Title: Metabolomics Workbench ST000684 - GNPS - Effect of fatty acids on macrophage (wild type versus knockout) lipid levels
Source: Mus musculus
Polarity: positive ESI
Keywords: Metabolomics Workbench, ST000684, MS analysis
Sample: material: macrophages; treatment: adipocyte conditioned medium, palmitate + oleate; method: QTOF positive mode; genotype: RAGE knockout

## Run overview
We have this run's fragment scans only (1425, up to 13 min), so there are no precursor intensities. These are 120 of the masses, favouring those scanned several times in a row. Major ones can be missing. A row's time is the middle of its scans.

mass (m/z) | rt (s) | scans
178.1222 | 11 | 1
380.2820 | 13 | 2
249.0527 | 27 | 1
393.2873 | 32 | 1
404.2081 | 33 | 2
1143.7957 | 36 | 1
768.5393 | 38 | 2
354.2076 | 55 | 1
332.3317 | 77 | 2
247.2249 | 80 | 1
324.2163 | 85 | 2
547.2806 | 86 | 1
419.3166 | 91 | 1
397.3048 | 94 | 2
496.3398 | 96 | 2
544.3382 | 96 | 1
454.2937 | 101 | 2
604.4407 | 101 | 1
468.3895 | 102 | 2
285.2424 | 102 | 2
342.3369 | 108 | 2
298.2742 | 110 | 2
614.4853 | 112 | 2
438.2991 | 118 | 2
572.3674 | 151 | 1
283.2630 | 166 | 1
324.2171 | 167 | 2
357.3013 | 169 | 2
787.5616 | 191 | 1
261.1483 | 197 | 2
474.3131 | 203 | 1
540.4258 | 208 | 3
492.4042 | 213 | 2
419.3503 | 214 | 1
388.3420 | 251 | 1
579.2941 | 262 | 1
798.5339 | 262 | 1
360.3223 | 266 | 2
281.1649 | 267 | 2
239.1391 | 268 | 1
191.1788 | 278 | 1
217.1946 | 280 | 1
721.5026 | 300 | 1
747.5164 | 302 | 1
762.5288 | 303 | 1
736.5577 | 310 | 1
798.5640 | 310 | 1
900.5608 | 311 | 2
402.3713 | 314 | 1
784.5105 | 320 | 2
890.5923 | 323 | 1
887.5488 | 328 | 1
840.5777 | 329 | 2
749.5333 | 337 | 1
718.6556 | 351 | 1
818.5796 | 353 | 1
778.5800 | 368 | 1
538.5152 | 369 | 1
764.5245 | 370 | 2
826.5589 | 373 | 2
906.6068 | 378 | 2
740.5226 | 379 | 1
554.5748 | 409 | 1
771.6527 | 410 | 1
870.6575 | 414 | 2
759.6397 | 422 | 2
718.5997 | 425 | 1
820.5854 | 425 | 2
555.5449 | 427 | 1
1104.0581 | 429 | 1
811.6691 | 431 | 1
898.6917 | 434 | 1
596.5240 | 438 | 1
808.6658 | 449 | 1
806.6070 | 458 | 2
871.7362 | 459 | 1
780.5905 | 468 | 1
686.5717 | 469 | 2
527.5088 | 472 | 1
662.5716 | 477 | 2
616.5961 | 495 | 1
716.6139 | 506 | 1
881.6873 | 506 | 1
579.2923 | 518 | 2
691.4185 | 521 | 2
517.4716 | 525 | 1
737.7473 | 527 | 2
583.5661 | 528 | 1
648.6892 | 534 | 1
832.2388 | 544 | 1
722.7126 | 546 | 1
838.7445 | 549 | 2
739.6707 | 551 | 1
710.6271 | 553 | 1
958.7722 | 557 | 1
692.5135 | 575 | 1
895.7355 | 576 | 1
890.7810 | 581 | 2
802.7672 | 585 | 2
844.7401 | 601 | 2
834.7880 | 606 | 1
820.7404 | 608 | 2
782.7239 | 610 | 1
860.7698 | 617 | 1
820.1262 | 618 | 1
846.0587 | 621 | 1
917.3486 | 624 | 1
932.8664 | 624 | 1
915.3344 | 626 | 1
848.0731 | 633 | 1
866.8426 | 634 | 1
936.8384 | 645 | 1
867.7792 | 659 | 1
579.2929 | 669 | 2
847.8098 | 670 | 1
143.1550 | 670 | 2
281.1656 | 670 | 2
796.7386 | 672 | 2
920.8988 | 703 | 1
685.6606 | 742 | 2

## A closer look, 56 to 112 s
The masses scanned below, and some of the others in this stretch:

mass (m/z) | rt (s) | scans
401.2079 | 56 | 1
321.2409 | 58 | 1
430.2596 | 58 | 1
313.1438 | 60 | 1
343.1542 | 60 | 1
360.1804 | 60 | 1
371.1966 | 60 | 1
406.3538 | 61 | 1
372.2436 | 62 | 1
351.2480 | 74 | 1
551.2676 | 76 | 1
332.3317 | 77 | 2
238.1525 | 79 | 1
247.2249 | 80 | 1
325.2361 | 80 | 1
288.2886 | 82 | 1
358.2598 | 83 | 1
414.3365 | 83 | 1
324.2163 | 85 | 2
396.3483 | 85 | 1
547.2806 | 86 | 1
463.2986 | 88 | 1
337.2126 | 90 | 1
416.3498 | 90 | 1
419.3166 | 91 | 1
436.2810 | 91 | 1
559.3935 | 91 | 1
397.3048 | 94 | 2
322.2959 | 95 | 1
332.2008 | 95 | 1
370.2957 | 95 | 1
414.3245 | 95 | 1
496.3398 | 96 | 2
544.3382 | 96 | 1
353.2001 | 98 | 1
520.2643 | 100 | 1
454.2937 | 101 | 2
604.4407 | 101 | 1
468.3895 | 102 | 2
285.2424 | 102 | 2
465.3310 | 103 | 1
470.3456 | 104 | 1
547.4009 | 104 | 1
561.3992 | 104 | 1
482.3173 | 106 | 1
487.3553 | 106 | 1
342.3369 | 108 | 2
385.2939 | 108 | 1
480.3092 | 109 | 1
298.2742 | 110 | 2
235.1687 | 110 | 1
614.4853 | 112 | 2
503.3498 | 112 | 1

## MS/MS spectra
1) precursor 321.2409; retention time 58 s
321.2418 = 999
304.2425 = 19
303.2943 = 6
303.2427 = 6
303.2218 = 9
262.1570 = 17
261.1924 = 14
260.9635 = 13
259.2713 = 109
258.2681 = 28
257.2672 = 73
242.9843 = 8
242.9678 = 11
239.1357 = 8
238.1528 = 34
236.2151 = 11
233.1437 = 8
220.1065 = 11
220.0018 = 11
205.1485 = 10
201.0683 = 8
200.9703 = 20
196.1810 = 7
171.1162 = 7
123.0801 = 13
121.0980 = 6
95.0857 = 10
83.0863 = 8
Best ion formula, uncertain: C18H34NaO3+. Another ion of the same compound would help confirm this.

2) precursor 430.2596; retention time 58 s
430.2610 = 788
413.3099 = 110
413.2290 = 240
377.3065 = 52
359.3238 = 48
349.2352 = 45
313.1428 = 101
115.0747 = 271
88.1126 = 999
Ranked ion formulas (unconfirmed): C25H36NO5+ 0.31. Low-mass fragments fit 88.1126 C5H14N+.

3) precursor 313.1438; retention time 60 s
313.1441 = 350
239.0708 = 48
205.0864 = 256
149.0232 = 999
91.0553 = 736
[M+H]+ of C19H20O4; probably Benzyl butyl phthalate, CCCCOC(=O)c1ccccc1C(=O)OCc1ccccc1 or a near isomer. (p = 0.81). Class: Benzene and substituted derivatives.
Peak assignments:
149.0232: C8H5O3+
205.0864: C12H13O3+
239.0708: C15H11O3+ (loss of C4H10O)
313.1441: C19H21O4+ precursor
Candidates for C19H20O4 [M+H]+, with the chance of each:
Benzyl butyl phthalate, CCCCOC(=O)c1ccccc1C(=O)OCc1ccccc1 (45%)
something else (55%)

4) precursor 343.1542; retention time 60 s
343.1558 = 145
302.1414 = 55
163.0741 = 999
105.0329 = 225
Ion formula C20H23O5+; adduct and structure open. Another ion of the same compound would help confirm this.

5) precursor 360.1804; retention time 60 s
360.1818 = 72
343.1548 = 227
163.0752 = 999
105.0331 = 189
[M+NH4]+ of C20H22O5; a weak lead is Di(propylene glycol) dibenzoate, CC(COCC(C)OC(=O)c1ccccc1)OC(=O)c1ccccc1 or something close to it. (p = 0.58).
Peak assignments:
105.0331: C7H5O+
163.0752: C10H11O2+
343.1548: C20H23O5+ (loss of NH3)
360.1818: C20H26NO5+ precursor
Candidates for C20H22O5 [M+NH4]+, with the chance of each:
Di(propylene glycol) dibenzoate, CC(COCC(C)OC(=O)c1ccccc1)OC(=O)c1ccccc1 (40%)
3-(3-benzoyloxypropoxy)propyl benzoate, O=C(OCCCOCCCOC(=O)c1ccccc1)c1ccccc1 (8%)
2-(2-benzoyloxypropoxy)propyl benzoate, CC(COC(=O)c1ccccc1)OCC(C)OC(=O)c1ccccc1 (4%)
2-(1-benzoyloxypropan-2-yloxy)propyl benzoate, CC(COC(=O)c1ccccc1)OC(C)COC(=O)c1ccccc1 (3%)
something else (45%)

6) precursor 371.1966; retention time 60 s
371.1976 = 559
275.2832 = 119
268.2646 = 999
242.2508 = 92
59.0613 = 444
Best ion formula, uncertain: C21H27N2O4+. Another ion of the same compound would help confirm this.

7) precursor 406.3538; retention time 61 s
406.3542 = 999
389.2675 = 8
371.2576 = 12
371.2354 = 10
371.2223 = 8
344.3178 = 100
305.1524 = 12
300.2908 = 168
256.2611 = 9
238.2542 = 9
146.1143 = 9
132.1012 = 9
Ranked ion formulas (unconfirmed): C22H48NO5+ 0.47.

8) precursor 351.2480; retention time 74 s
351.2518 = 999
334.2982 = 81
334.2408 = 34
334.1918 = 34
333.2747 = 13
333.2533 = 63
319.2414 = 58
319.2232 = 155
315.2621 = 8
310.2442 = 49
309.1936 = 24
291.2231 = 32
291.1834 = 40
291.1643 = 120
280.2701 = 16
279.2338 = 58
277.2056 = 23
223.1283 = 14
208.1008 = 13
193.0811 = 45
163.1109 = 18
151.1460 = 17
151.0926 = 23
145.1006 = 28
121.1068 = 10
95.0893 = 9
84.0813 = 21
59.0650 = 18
Low-mass fragments fit 145.1006 C11H13+, 84.0813 C5H10N+.

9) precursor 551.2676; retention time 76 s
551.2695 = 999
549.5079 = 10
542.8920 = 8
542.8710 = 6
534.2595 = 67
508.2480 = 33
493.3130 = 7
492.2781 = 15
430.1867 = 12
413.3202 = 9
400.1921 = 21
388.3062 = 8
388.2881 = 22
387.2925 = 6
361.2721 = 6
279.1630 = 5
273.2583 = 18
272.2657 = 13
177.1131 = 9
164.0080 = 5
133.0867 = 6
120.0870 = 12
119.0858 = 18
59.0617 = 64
Low-mass fragments fit 133.0867 C6H13O3+, 119.0858 C9H11+.

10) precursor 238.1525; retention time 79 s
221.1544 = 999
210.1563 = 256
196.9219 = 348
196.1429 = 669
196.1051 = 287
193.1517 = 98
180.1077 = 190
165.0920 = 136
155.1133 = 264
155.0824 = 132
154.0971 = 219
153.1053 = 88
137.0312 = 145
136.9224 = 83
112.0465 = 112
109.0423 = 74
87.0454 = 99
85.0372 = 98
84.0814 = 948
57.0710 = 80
Mass differences fit CO to 210.1563, C2H2O to 196.1429, C3H6 to 196.1051. Low-mass fragments fit 84.0814 C5H10N+. Commonly read as 84.0814 (lysine or pipecolate immonium), though other structures fit.

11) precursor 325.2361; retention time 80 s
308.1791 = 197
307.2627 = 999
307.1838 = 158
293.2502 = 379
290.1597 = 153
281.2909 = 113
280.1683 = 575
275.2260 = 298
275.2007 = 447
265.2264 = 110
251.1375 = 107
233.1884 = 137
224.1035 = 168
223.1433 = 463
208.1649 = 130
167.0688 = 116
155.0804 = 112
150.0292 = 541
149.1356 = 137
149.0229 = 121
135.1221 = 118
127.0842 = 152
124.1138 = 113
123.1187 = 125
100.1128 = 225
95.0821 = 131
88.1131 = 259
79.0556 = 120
Low-mass fragments fit 100.1128 C6H14N+.

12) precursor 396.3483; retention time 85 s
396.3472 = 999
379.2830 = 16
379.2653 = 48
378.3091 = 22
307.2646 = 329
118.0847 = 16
Best ion formula, uncertain: C24H46NO3+. (p = 0.80).
Peak assignments:
307.2646: C20H35O2+ (loss of C4H11NO)
396.3472: C24H46NO3+ precursor

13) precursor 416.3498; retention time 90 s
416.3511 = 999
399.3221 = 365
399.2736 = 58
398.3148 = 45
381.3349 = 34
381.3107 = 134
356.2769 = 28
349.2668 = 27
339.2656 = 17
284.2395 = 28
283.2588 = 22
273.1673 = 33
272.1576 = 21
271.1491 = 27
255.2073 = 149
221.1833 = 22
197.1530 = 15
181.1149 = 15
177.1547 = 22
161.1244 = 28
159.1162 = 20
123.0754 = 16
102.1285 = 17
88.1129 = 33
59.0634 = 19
Ranked ion formulas (unconfirmed): C22H46N3O4+ 0.78. If right, neutral C22H45N3O4, [M+H]+. If C22H46N3O4+: assigned ions: 399.3221 C22H43N2O4+, 381.3107 C22H41N2O3+, 339.2656 C19H35N2O3+, 255.2073 C14H27N2O2+, 197.1530 C12H21O2+, 159.1162 C12H15+, 102.1285 C6H16N+, 88.1129 C5H14N+. Mass differences fit NH3 to 399.3221.

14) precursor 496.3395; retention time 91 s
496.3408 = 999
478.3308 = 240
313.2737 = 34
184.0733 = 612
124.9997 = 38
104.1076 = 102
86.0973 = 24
Lipid: LPC 16:0 (C24H50NO7P, [M+H]+).
Peak assignments:
86.0973: C5H12N+
104.1076: C5H14NO+
124.9997: C2H6O4P+
184.0733: C5H15NO4P+
313.2737: C19H37O3+
478.3308: C24H49NO6P+ (loss of H2O)
496.3408: C24H51NO7P+ precursor

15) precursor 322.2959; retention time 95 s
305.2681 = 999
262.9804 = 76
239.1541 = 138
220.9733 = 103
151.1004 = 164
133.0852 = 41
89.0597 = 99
Mass differences fit NH3 to 305.2681. Low-mass fragments fit 89.0597 C4H9O2+.

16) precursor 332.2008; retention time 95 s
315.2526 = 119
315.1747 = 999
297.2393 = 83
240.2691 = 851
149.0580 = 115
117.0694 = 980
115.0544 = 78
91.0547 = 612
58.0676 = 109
Best ion formula, uncertain: C23H26NO+. (p = 0.88).
Peak assignments:
91.0547: C7H7+
115.0544: C9H7+
117.0694: C9H9+
315.1747: C23H23O+ (loss of NH3)

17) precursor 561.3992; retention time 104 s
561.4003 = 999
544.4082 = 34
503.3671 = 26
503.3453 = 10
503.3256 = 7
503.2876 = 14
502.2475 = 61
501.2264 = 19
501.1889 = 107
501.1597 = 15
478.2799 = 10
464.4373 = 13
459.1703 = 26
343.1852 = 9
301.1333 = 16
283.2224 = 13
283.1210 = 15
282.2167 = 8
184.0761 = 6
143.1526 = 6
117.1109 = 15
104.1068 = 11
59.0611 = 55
Low-mass fragments fit 104.1068 C5H14NO+, 59.0611 C2H7N2+.

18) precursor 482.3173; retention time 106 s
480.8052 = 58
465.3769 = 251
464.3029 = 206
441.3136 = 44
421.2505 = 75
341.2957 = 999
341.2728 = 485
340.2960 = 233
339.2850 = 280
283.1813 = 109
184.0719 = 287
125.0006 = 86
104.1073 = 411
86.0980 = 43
Best ion formula, uncertain: C23H47NO7P+. The selected precursor is its M+2 isotope peak. (p = 0.84)

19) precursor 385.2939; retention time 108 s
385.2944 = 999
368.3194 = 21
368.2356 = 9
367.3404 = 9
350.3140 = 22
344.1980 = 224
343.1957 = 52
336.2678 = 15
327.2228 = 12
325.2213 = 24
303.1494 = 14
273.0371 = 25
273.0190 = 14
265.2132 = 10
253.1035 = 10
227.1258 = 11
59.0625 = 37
Best ion formula, uncertain: C20H42NaO5+. Another ion of the same compound would help confirm this.

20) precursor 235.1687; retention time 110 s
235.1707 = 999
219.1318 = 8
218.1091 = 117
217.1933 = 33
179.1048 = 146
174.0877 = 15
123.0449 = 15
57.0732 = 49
Best ion formula, uncertain: C15H23O2+. The call may need more than this one scan.

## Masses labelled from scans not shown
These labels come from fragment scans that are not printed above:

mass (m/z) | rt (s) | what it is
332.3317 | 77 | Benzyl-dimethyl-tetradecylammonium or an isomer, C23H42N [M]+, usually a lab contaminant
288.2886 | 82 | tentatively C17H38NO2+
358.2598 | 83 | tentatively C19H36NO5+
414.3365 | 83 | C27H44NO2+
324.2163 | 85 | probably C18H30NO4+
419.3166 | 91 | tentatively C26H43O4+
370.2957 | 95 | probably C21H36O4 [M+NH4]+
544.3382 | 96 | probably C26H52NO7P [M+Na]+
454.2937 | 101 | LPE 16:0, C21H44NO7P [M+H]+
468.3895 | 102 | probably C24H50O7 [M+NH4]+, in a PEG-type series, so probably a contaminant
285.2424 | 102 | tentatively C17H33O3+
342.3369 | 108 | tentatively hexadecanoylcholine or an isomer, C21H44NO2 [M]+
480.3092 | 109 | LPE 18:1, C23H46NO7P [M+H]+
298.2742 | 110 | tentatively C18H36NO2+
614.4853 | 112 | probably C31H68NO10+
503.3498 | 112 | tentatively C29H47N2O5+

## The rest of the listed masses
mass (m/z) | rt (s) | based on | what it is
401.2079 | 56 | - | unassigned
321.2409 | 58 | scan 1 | tentatively C18H34NaO3+
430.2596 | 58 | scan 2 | unassigned
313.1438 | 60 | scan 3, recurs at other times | likely Benzyl butyl phthalate or an isomer, C19H20O4 [M+H]+, usually a lab contaminant (perhaps background, or a peak's tail)
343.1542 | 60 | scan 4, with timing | probably [M+H]+ of the molecule that gives 360.1804 (tentatively Di(propylene glycol) dibenzoate or an isomer), usually a lab contaminant
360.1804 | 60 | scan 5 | tentatively Di(propylene glycol) dibenzoate or an isomer, C20H22O5 [M+NH4]+, usually a lab contaminant
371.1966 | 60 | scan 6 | tentatively C21H27N2O4+
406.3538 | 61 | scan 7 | unassigned
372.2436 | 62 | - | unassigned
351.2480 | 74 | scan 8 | unassigned
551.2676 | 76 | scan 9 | unassigned
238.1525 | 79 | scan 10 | unassigned
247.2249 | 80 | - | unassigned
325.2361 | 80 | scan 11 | unassigned
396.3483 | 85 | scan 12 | tentatively C24H46NO3+
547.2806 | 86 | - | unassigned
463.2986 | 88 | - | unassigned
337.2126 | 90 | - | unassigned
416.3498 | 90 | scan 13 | unassigned
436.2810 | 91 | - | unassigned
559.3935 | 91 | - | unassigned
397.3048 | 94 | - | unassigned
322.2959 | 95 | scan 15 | unassigned
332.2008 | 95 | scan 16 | tentatively C23H26NO+
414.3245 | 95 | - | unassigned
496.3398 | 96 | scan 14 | LPC 16:0, C24H50NO7P [M+H]+
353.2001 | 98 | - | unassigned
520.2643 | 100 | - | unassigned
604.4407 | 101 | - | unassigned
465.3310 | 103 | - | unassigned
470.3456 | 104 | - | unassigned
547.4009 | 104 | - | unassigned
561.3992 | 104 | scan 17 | unassigned
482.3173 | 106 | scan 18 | perhaps an isotope peak of C23H47NO7P+
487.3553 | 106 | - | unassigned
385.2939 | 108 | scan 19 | tentatively C20H42NaO5+
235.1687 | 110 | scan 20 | tentatively C15H23O2+

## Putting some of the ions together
- At 60 s, 2 masses probably come from one molecule, tentatively Di(propylene glycol) dibenzoate or an isomer (C20H22O5), usually a lab contaminant: 360.1804 [M+NH4]+ and 343.1542 [M+H]+.